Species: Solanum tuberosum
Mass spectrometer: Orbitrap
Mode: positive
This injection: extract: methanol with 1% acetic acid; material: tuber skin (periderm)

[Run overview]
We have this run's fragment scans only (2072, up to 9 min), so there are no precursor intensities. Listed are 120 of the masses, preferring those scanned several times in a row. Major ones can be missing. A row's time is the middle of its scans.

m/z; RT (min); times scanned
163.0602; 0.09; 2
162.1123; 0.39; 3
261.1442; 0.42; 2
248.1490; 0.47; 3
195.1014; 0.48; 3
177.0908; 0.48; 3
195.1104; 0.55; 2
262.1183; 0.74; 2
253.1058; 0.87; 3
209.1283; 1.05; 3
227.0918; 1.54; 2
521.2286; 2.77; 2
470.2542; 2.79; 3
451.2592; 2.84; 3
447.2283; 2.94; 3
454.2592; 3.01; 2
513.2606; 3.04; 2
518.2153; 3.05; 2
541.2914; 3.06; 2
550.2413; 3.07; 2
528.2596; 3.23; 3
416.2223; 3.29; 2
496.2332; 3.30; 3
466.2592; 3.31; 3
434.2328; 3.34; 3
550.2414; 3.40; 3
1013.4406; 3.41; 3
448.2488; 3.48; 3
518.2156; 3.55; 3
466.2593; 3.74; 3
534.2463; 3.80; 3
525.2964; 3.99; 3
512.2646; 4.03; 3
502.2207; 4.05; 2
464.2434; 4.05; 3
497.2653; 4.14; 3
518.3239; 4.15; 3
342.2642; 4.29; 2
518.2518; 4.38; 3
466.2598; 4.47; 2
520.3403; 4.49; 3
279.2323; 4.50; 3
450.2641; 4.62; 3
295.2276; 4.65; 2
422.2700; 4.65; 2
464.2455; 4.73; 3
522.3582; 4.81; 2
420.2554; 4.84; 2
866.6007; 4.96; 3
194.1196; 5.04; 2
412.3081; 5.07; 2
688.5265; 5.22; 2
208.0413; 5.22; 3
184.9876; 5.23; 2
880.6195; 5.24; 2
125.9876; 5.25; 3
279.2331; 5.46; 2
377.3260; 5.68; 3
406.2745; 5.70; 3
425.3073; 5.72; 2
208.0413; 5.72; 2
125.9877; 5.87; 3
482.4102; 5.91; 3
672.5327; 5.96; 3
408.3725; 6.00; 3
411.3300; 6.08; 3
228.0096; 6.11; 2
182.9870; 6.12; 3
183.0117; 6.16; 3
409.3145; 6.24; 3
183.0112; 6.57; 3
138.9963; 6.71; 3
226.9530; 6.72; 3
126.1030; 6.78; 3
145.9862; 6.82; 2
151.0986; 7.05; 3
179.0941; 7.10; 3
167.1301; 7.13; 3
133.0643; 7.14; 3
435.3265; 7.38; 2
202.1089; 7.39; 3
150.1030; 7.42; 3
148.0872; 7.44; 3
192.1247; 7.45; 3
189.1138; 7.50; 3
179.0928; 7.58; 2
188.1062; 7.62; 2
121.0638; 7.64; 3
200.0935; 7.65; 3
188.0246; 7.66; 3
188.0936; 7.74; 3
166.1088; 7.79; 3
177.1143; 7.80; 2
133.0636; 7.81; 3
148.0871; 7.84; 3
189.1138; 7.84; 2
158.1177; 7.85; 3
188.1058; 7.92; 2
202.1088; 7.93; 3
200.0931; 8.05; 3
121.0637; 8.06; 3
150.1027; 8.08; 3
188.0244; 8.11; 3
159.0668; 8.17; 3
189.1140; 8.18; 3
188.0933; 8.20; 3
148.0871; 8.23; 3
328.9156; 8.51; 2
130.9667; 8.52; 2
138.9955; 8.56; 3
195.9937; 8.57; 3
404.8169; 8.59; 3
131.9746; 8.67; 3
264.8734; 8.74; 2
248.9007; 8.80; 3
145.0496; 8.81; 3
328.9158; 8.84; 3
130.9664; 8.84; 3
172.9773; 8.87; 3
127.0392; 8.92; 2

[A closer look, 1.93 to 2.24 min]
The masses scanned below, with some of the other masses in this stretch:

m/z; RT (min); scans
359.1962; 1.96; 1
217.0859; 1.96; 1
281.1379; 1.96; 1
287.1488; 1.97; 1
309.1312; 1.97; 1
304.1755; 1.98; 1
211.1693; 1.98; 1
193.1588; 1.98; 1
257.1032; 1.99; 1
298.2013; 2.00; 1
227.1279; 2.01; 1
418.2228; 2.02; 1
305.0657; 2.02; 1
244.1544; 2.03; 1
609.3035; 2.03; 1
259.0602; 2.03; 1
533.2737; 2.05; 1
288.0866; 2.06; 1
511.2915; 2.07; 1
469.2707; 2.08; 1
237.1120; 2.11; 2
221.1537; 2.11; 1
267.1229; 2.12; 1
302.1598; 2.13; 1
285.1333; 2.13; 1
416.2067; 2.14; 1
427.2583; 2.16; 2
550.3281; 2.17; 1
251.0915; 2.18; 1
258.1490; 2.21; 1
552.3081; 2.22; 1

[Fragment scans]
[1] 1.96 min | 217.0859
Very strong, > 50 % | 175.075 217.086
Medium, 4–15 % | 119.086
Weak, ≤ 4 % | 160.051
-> Ion C13H13O3+, likely [M+H]+ of C13H12O3; structure open. Confidence 0.91.
Assigned peaks: 217.086 C13H13O3+ (precursor); 175.075 C11H11O2+ (C2H2O lost); 119.086 C9H11+ (C4H2O3 lost)

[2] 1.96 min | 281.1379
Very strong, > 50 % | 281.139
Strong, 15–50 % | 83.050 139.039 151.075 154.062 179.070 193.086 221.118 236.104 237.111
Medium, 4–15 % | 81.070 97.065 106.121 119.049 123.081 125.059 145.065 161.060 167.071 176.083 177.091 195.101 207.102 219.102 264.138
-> Ion formula C15H21O5+; adduct and structure open. Confidence 0.99.
Assigned peaks: 281.139 C15H21O5+ (precursor); 264.138 C15H20O4+•; 237.111 C13H17O4+ (C2H4O lost); 236.104 C13H16O4+•; 221.118 C13H17O3+ (C2H4O2 lost); 219.102 C13H15O3+ (C2H6O2 lost); 207.102 C12H15O3+ (C3H6O2 lost); 195.101 C11H15O3+ (C4H6O2 lost); 193.086 C11H13O3+ (C4H8O2 lost); 179.070 C10H11O3+; 177.091 C11H13O2+; 176.083 C11H12O2+•; 167.071 C9H11O3+; 161.060 C10H9O2+; 154.062 C8H10O3+•; 151.075 C9H11O2+; 145.065 C10H9O+; 139.039 C7H7O3+; 125.059 C7H9O2+; 123.081 C8H11O+; 119.049 C8H7O+; 97.065 C6H9O+; 83.050 C5H7O+; 81.070 C6H9+

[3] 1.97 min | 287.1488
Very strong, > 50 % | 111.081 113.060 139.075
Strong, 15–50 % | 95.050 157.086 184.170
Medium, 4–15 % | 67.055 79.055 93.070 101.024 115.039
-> Ion C14H23O6+, likely [M+H]+ of C14H22O6; structure open. Confidence 0.96.
Chance of each structure for C14H22O6 [M+H]+: Acremodiol, CC1CCC(O)C=CC(=O)OC(C)C(O)CCC(=O)O1 (0.18); 9,10-dihydro-(6R,11R,12R,14R)-colletodiol, CC1CC(O)C(O)CCC(=O)OC(C)CC=CC(=O)O1 (0.07); 1-(5-oxooxolan-2-yl)ethyl (E)-4,7-dihydroxyoct-2-enoate, CC(O)CCC(O)C=CC(=O)OC(C)C1CCC(=O)O1 (0.04); not listed (0.71)
Assigned peaks: 157.086 C8H13O3+; 139.075 C8H11O2+; 115.039 C5H7O3+; 113.060 C6H9O2+; 111.081 C7H11O+; 101.024 C4H5O3+; 95.050 C6H7O+; 93.070 C7H9+; 79.055 C6H7+; 67.055 C5H7+

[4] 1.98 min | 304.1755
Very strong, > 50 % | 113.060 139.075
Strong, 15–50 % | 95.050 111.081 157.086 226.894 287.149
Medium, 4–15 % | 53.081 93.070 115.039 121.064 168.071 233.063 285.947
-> Comes out with scan 3, and the two masses fit one molecule, C14H22O6, as [M+H]+ there and [M+NH4]+ here. That would make the ion C14H26NO6+.
Assigned peaks: 287.149 C14H23O6+ (NH3 lost); 157.086 C8H13O3+; 139.075 C8H11O2+; 121.064 C8H9O+; 115.039 C5H7O3+; 113.060 C6H9O2+; 111.081 C7H11O+; 95.050 C6H7O+; 93.070 C7H9+

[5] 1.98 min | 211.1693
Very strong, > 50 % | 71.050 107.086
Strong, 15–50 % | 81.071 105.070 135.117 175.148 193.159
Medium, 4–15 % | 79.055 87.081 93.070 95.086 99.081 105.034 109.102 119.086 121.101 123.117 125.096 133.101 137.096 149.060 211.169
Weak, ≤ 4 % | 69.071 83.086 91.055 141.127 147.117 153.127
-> Ion C13H23O2+, likely [M+H]+ of C13H22O2; structure open. Confidence 0.89.
Chance of each structure for C13H22O2 [M+H]+: CC(=O)CCC=C(C)CCC(=O)C(C)C (in silico) (0.09); C=C1CCC(O)C(C)(C)C1CCC(C)=O (0.07); 4-(4-hydroxy-2,6,6-trimethylcyclohexen-1-yl)butan-2-one, CC(=O)CCC1=C(C)CC(O)CC1(C)C (0.04); not listed (0.80)
Assigned peaks: 211.169 C13H23O2+ (precursor); 193.159 C13H21O+ (H2O lost); 175.148 C13H19+ (2 H2O lost); 137.096 C9H13O+ (C4H10O lost); 135.117 C10H15+ (C3H8O2 lost); 133.101 C10H13+; 125.096 C8H13O+ (C5H10O lost); 123.117 C9H15+ (C4H8O2 lost); 121.101 C9H13+ (C4H10O2 lost); 109.102 C8H13+; 107.086 C8H11+; 105.070 C8H9+; 99.081 C6H11O+; 95.086 C7H11+; 93.070 C7H9+; 87.081 C5H11O+; 81.071 C6H9+; 79.055 C6H7+; 71.050 C4H7O+

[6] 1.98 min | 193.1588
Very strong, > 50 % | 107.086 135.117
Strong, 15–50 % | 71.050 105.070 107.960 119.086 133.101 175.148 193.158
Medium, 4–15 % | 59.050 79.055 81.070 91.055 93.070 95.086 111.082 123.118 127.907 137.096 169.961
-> Elutes with scan 5, and together they fit one molecule, C13H22O2, as [M+H]+ there and [M+H-H2O]+ here. The ion is then C13H21O+.
Assigned peaks: 193.158 C13H21O+ (precursor); 175.148 C13H19+ (H2O lost); 137.096 C9H13O+ (C4H8 lost); 135.117 C10H15+ (C3H6O lost); 133.101 C10H13+ (C3H8O lost); 123.118 C9H15+ (C4H6O lost); 119.086 C9H11+ (C4H10O lost); 111.082 C7H11O+ (C6H10 lost); 107.086 C8H11+ (C5H10O lost); 105.070 C8H9+ (C5H12O lost); 95.086 C7H11+ (C6H10O lost); 93.070 C7H9+; 91.055 C7H7+; 81.070 C6H9+; 79.055 C6H7+; 71.050 C4H7O+; 59.050 C3H7O+

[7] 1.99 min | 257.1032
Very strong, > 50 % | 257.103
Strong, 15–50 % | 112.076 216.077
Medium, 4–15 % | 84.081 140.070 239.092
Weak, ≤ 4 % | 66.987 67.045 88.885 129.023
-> Best ion formula, uncertain: C13H13N4O2+. Confidence 0.52.
Assigned peaks: 257.103 C13H13N4O2+ (precursor); 239.092 C13H11N4O+ (H2O lost); 216.077 C11H10N3O2+ (C2H3N lost)

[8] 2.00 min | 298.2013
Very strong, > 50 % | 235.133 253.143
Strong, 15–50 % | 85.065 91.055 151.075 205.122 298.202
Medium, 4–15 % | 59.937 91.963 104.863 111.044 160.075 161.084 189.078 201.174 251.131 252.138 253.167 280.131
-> Ion formula C16H28NO4+; adduct and structure open. Confidence 0.91.
Assigned peaks: 298.202 C16H28NO4+ (precursor); 253.167 C14H23NO3+•; 253.143 C14H21O4+ (C2H7N lost); 252.138 C14H20O4+•; 235.133 C14H19O3+; 205.122 C13H17O2+; 161.084 C10H11NO+•; 160.075 C10H10NO+; 151.075 C9H11O2+; 111.044 C6H7O2+; 91.055 C7H7+; 85.065 C5H9O+

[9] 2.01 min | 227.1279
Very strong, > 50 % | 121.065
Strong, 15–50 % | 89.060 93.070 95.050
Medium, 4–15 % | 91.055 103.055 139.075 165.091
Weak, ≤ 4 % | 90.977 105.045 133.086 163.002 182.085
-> [M+H]+ of C12H18O4, probably 2-[2-(2-phenoxyethoxy)ethoxy]ethanol, OCCOCCOCCOc1ccccc1. Confidence 0.74. Likely class: Phenol ethers.
Chance of each structure for C12H18O4 [M+H]+: 2-[2-(2-phenoxyethoxy)ethoxy]ethanol, OCCOCCOCCOc1ccccc1 (0.74); not listed (0.26)
Assigned peaks: 165.091 C10H13O2+ (C2H6O2 lost); 139.075 C8H11O2+ (C4H8O2 lost); 121.065 C8H9O+; 103.055 C8H7+; 95.050 C6H7O+; 93.070 C7H9+; 91.055 C7H7+; 89.060 C4H9O2+

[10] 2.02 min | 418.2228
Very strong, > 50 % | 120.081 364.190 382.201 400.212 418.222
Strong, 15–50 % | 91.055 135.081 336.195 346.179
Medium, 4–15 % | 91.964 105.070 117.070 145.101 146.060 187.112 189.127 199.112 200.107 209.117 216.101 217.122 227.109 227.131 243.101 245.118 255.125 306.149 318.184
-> Ion formula C23H32NO6+; adduct and structure open. Confidence 1.00.
Assigned peaks: 418.222 C23H32NO6+ (precursor); 400.212 C23H30NO5+ (H2O lost); 382.201 C23H28NO4+ (2 H2O lost); 364.190 C23H26NO3+ (3 H2O lost); 346.179 C23H24NO2+; 336.195 C22H26NO2+; 318.184 C22H24NO+; 306.149 C20H20NO2+; 255.125 C13H19O5+; 245.118 C15H17O3+; 243.101 C15H15O3+; 217.122 C14H17O2+; 216.101 C13H14NO2+; 209.117 C12H17O3+; 200.107 C13H14NO+; 199.112 C14H15O+; 189.127 C13H17O+; 187.112 C13H15O+; 146.060 C9H8NO+; 145.101 C11H13+; 135.081 C9H11O+; 120.081 C8H10N+; 117.070 C9H9+; 105.070 C8H9+; 91.055 C7H7+

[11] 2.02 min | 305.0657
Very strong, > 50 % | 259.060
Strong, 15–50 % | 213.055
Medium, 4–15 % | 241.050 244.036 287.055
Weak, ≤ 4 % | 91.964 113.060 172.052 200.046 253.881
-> Ion C15H13O7+, likely [M+H]+ of C15H12O7; structure open. Confidence 0.96.
Assigned peaks: 287.055 C15H11O6+ (H2O lost); 259.060 C14H11O5+ (CH2O2 lost); 241.050 C14H9O4+ (CH2O2 + H2O lost); 213.055 C13H9O3+ (C2H4O4 lost)

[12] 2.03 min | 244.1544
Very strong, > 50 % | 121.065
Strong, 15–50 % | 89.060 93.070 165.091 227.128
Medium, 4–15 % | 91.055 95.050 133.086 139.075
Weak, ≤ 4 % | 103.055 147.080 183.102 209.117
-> Elutes with scan 9, and together they fit one molecule, C12H18O4, as [M+H]+ there and [M+NH4]+ here. So this ion is probably C12H22NO4+.
Assigned peaks: 227.128 C12H19O4+ (NH3 lost); 165.091 C10H13O2+; 139.075 C8H11O2+; 133.086 C6H13O3+; 121.065 C8H9O+; 95.050 C6H7O+; 93.070 C7H9+; 91.055 C7H7+; 89.060 C4H9O2+

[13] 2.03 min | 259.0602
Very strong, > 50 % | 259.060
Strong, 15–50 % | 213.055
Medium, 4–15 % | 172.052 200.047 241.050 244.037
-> Ion formula C14H11O5+; adduct and structure open. Confidence 1.00.
Assigned peaks: 259.060 C14H11O5+ (precursor); 244.037 C13H8O5+•; 241.050 C14H9O4+ (H2O lost); 213.055 C13H9O3+ (CH2O2 lost); 200.047 C12H8O3+•; 172.052 C11H8O2+•

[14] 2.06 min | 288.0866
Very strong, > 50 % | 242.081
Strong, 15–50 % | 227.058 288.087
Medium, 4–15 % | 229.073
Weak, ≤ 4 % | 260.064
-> Ion C15H14NO5+, likely [M+H]+ of C15H13NO5; structure open. Confidence 0.96.
Chance of each structure for C15H13NO5 [M+H]+: COc1ccc(OC)c(-c2cc3[nH]c(C(=O)O)cc3o2)c1 (0.05); Phochrodine D, COc1cc(C(=O)O)c2c(c1O)OCc1ccc(C)nc1-2 (0.05); not listed (0.90)
Assigned peaks: 288.087 C15H14NO5+ (precursor); 242.081 C14H12NO3+ (CH2O2 lost); 227.058 C13H9NO3+•

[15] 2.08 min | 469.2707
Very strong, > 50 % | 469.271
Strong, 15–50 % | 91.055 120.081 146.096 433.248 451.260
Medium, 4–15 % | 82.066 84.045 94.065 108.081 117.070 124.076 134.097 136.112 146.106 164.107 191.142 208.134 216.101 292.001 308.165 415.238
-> Ion formula C27H37N2O5+; adduct and structure open. Confidence 1.00.
Assigned peaks: 469.271 C27H37N2O5+ (precursor); 451.260 C27H35N2O4+ (H2O lost); 433.248 C27H33N2O3+ (2 H2O lost); 415.238 C27H31N2O2+ (3 H2O lost); 308.165 C20H22NO2+; 216.101 C13H14NO2+; 208.134 C12H18NO2+; 164.107 C10H14NO+; 146.096 C10H12N+; 136.112 C9H14N+; 134.097 C9H12N+; 124.076 C7H10NO+; 120.081 C8H10N+; 117.070 C9H9+; 108.081 C7H10N+; 94.065 C6H8N+; 91.055 C7H7+; 84.045 C4H6NO+; 82.066 C5H8N+

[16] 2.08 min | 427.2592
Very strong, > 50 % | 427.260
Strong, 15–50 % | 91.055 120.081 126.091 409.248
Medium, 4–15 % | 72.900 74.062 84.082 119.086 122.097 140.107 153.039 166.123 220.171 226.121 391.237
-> Ion C25H35N2O4+, likely [M+H]+ of C25H34N2O4; structure open. Confidence 0.80.
Assigned peaks: 427.260 C25H35N2O4+ (precursor); 409.248 C25H33N2O3+ (H2O lost); 391.237 C25H31N2O2+ (2 H2O lost); 226.121 C12H18O4+•; 220.171 C14H22NO+; 166.123 C10H16NO+; 140.107 C8H14NO+; 126.091 C7H12NO+; 122.097 C8H12N+; 120.081 C8H10N+; 119.086 C9H11+; 91.055 C7H7+; 84.082 C5H10N+

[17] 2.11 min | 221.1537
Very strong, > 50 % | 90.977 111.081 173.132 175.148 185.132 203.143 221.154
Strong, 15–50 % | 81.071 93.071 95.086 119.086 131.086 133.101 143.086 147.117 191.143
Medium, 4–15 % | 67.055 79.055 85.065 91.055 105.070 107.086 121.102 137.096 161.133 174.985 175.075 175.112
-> Ion formula C14H21O2+; adduct and structure open. Confidence 1.00.
Assigned peaks: 221.154 C14H21O2+ (precursor); 203.143 C14H19O+ (H2O lost); 191.143 C13H19O+ (CH2O lost); 185.132 C14H17+ (2 H2O lost); 175.148 C13H19+ (CH2O2 lost); 175.112 C12H15O+ (C2H6O lost); 173.132 C13H17+ (CH4O2 lost); 161.133 C12H17+ (C2H4O2 lost); 147.117 C11H15+ (C3H6O2 lost); 143.086 C11H11+; 137.096 C9H13O+ (C5H8O lost); 133.101 C10H13+ (C4H8O2 lost); 131.086 C10H11+ (C4H10O2 lost); 121.102 C9H13+; 119.086 C9H11+; 111.081 C7H11O+; 107.086 C8H11+; 105.070 C8H9+; 95.086 C7H11+; 93.071 C7H9+; 91.055 C7H7+; 85.065 C5H9O+; 81.071 C6H9+; 79.055 C6H7+; 67.055 C5H7+

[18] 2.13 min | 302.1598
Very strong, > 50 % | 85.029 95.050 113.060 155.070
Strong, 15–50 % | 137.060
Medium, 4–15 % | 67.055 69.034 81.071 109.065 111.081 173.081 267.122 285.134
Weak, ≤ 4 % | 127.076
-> Ion C14H24NO6+, likely [M+NH4]+ of C14H20O6; structure open. Confidence 1.00.
Chance of each structure for C14H20O6 [M+NH4]+: 10-epi-colletodiol, CC1CC=CC(=O)OC(C)CC(O)C(O)C=CC(=O)O1 (0.21); Clonostachydiol, CC1CCC(O)C=CC(=O)OC(C)C(O)C=CC(=O)O1 (0.05); not listed (0.74)
Assigned peaks: 285.134 C14H21O6+ (NH3 lost); 267.122 C14H19O5+ (H2O + NH3 lost); 173.081 C8H13O4+; 155.070 C8H11O3+; 137.060 C8H9O2+; 113.060 C6H9O2+; 111.081 C7H11O+; 109.065 C7H9O+; 95.050 C6H7O+; 85.029 C4H5O2+; 81.071 C6H9+; 69.034 C4H5O+; 67.055 C5H7+

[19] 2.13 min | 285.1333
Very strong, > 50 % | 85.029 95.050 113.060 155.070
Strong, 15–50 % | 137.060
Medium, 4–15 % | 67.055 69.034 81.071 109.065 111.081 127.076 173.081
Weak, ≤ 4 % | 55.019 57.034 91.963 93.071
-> Elutes with scan 18, and together they fit one molecule, C14H20O6, as [M+NH4]+ there and [M+H]+ here. That would make the ion C14H21O6+.
Chance of each structure for C14H20O6 [M+H]+: 10-epi-colletodiol, CC1CC=CC(=O)OC(C)CC(O)C(O)C=CC(=O)O1 (0.34); Clonostachydiol, CC1CCC(O)C=CC(=O)OC(C)C(O)C=CC(=O)O1 (0.05); not listed (0.61)
Assigned peaks: 173.081 C8H13O4+; 155.070 C8H11O3+; 137.060 C8H9O2+; 127.076 C7H11O2+; 113.060 C6H9O2+; 111.081 C7H11O+; 109.065 C7H9O+; 95.050 C6H7O+; 85.029 C4H5O2+; 81.071 C6H9+; 69.034 C4H5O+; 67.055 C5H7+

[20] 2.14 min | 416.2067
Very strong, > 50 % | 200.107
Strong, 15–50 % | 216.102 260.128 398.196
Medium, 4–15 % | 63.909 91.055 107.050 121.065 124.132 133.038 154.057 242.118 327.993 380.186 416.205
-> Ion C23H30NO6+, likely [M+H]+ of C23H29NO6; structure open. Confidence 0.72.
Assigned peaks: 416.205 C23H30NO6+ (precursor); 398.196 C23H28NO5+ (H2O lost); 380.186 C23H26NO4+ (2 H2O lost); 260.128 C15H18NO3+; 242.118 C15H16NO2+; 216.102 C13H14NO2+; 200.107 C13H14NO+; 121.065 C8H9O+; 107.050 C7H7O+; 91.055 C7H7+

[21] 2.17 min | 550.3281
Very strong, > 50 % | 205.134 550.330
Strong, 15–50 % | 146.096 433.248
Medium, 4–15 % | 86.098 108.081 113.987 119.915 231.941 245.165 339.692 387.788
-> Fragments with one fitting formula: 108.081 C7H10N+, 86.098 C5H12N+.

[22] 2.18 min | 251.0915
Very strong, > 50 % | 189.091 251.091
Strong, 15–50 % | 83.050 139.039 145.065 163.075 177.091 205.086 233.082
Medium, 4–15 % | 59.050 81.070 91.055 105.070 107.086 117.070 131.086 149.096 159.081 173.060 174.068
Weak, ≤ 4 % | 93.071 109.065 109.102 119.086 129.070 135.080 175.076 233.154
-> Ion C13H15O5+, likely [M+H]+ of C13H14O5; structure open. Confidence 0.94.
Assigned peaks: 251.091 C13H15O5+ (precursor); 233.082 C13H13O4+ (H2O lost); 205.086 C12H13O3+ (CH2O2 lost); 189.091 C12H13O2+ (CH2O3 lost); 177.091 C11H13O2+ (C2H2O3 lost); 174.068 C11H10O2+•; 173.060 C11H9O2+ (C2H6O3 lost); 163.075 C10H11O2+ (C3H4O3 lost); 159.081 C11H11O+ (C2H4O4 lost); 149.096 C10H13O+; 145.065 C10H9O+; 139.039 C7H7O3+; 131.086 C10H11+; 117.070 C9H9+; 107.086 C8H11+; 105.070 C8H9+; 91.055 C7H7+; 83.050 C5H7O+; 81.070 C6H9+; 59.050 C3H7O+

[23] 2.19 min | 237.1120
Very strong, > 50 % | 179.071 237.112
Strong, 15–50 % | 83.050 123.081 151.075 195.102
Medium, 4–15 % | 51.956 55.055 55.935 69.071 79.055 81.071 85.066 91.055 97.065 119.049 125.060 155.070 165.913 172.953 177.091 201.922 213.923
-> Ion C13H17O4+, likely [M+H]+ of C13H16O4; structure open. Confidence 0.94. Likely class: Pyrans.
Assigned peaks: 237.112 C13H17O4+ (precursor); 195.102 C11H15O3+ (C2H2O lost); 179.071 C10H11O3+ (C3H6O lost); 177.091 C11H13O2+ (C2H4O2 lost); 155.070 C8H11O3+ (C5H6O lost); 151.075 C9H11O2+ (C4H6O2 lost); 125.060 C7H9O2+; 123.081 C8H11O+; 119.049 C8H7O+; 97.065 C6H9O+; 91.055 C7H7+; 85.066 C5H9O+; 83.050 C5H7O+; 81.071 C6H9+; 79.055 C6H7+; 69.071 C5H9+; 55.055 C4H7+

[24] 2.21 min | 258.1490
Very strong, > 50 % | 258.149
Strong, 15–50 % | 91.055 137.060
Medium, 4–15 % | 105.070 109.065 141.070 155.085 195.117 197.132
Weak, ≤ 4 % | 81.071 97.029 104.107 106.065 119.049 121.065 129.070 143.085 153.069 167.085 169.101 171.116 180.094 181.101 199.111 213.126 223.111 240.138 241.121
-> Ion C16H20NO2+, likely [M+H]+ of C16H19NO2; structure open. Confidence 0.85.
Assigned peaks: 258.149 C16H20NO2+ (precursor); 241.121 C16H17O2+ (NH3 lost); 240.138 C16H18NO+ (H2O lost); 223.111 C16H15O+ (H2O + NH3 lost); 199.111 C14H15O+ (C2H5NO lost); 197.132 C15H17+ (CH3NO2 lost); 195.117 C15H15+ (CH5NO2 lost); 181.101 C14H13+ (C2H7NO2 lost); 169.101 C13H13+ (C3H7NO2 lost); 167.085 C13H11+ (C3H9NO2 lost); 155.085 C12H11+; 153.069 C12H9+; 143.085 C11H11+; 141.070 C11H9+; 137.060 C8H9O2+; 129.070 C10H9+; 121.065 C8H9O+; 119.049 C8H7O+; 109.065 C7H9O+; 106.065 C7H8N+; 105.070 C8H9+; 104.107 C5H14NO+; 97.029 C5H5O2+; 91.055 C7H7+; 81.071 C6H9+

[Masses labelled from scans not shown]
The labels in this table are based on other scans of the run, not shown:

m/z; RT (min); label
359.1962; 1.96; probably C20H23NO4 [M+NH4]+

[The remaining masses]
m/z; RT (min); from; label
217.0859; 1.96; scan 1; probably C13H12O3 [M+H]+
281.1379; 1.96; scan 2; C15H21O5+
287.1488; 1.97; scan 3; probably C14H22O6 [M+H]+
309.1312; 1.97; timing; probably [M+Na]+ of the molecule that gives 287.1488 (C14H22O6)
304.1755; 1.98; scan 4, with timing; probably [M+NH4]+ of the molecule that gives 287.1488 (C14H22O6)
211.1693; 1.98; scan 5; probably C13H22O2 [M+H]+
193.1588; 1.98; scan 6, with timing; probably [M+H-H2O]+ of the molecule that gives 211.1693 (C13H22O2)
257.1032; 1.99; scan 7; tentatively C13H13N4O2+
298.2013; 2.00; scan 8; C16H28NO4+
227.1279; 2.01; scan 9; likely 2-[2-(2-phenoxyethoxy)ethoxy]ethanol, C12H18O4 [M+H]+, usually a lab contaminant
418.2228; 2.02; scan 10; C23H32NO6+
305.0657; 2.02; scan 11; probably C15H12O7 [M+H]+
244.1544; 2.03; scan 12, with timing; probably [M+NH4]+ of the molecule that gives 227.1279 (likely 2-[2-(2-phenoxyethoxy)ethoxy]ethanol), usually a lab contaminant
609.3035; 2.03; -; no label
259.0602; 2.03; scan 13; C14H11O5+
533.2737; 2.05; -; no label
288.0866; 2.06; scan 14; probably C15H13NO5 [M+H]+
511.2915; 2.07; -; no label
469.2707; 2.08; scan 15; C27H37N2O5+
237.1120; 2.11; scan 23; probably C13H16O4 [M+H]+
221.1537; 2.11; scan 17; C14H21O2+
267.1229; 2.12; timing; probably [M+H-H2O]+ of the molecule that gives 285.1333 (C14H20O6)
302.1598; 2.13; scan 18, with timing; probably [M+NH4]+ of the molecule that gives 285.1333 (C14H20O6)
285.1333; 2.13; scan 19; probably C14H20O6 [M+H]+
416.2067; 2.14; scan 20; probably C23H29NO6 [M+H]+
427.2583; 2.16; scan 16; probably C25H34N2O4 [M+H]+
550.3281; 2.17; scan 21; no label
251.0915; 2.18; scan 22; probably C13H14O5 [M+H]+
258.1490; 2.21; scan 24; probably C16H19NO2 [M+H]+
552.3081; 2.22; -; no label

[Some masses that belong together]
- At 1.97 min, 3 masses probably come from one molecule, C14H22O6: 287.1488 [M+H]+, 309.1312 [M+Na]+ and 304.1755 [M+NH4]+.
- At 1.98 min, 2 masses probably come from one molecule, C13H22O2: 211.1693 [M+H]+ and 193.1588 [M+H-H2O]+.
- At 2.01 min, 2 masses probably come from one molecule, likely 2-[2-(2-phenoxyethoxy)ethoxy]ethanol (C12H18O4), usually a lab contaminant: 227.1279 [M+H]+ and 244.1544 [M+NH4]+.
- At 2.13 min, 3 masses probably come from one molecule, C14H20O6: 285.1333 [M+H]+, 302.1598 [M+NH4]+ and 267.1229 [M+H-H2O]+.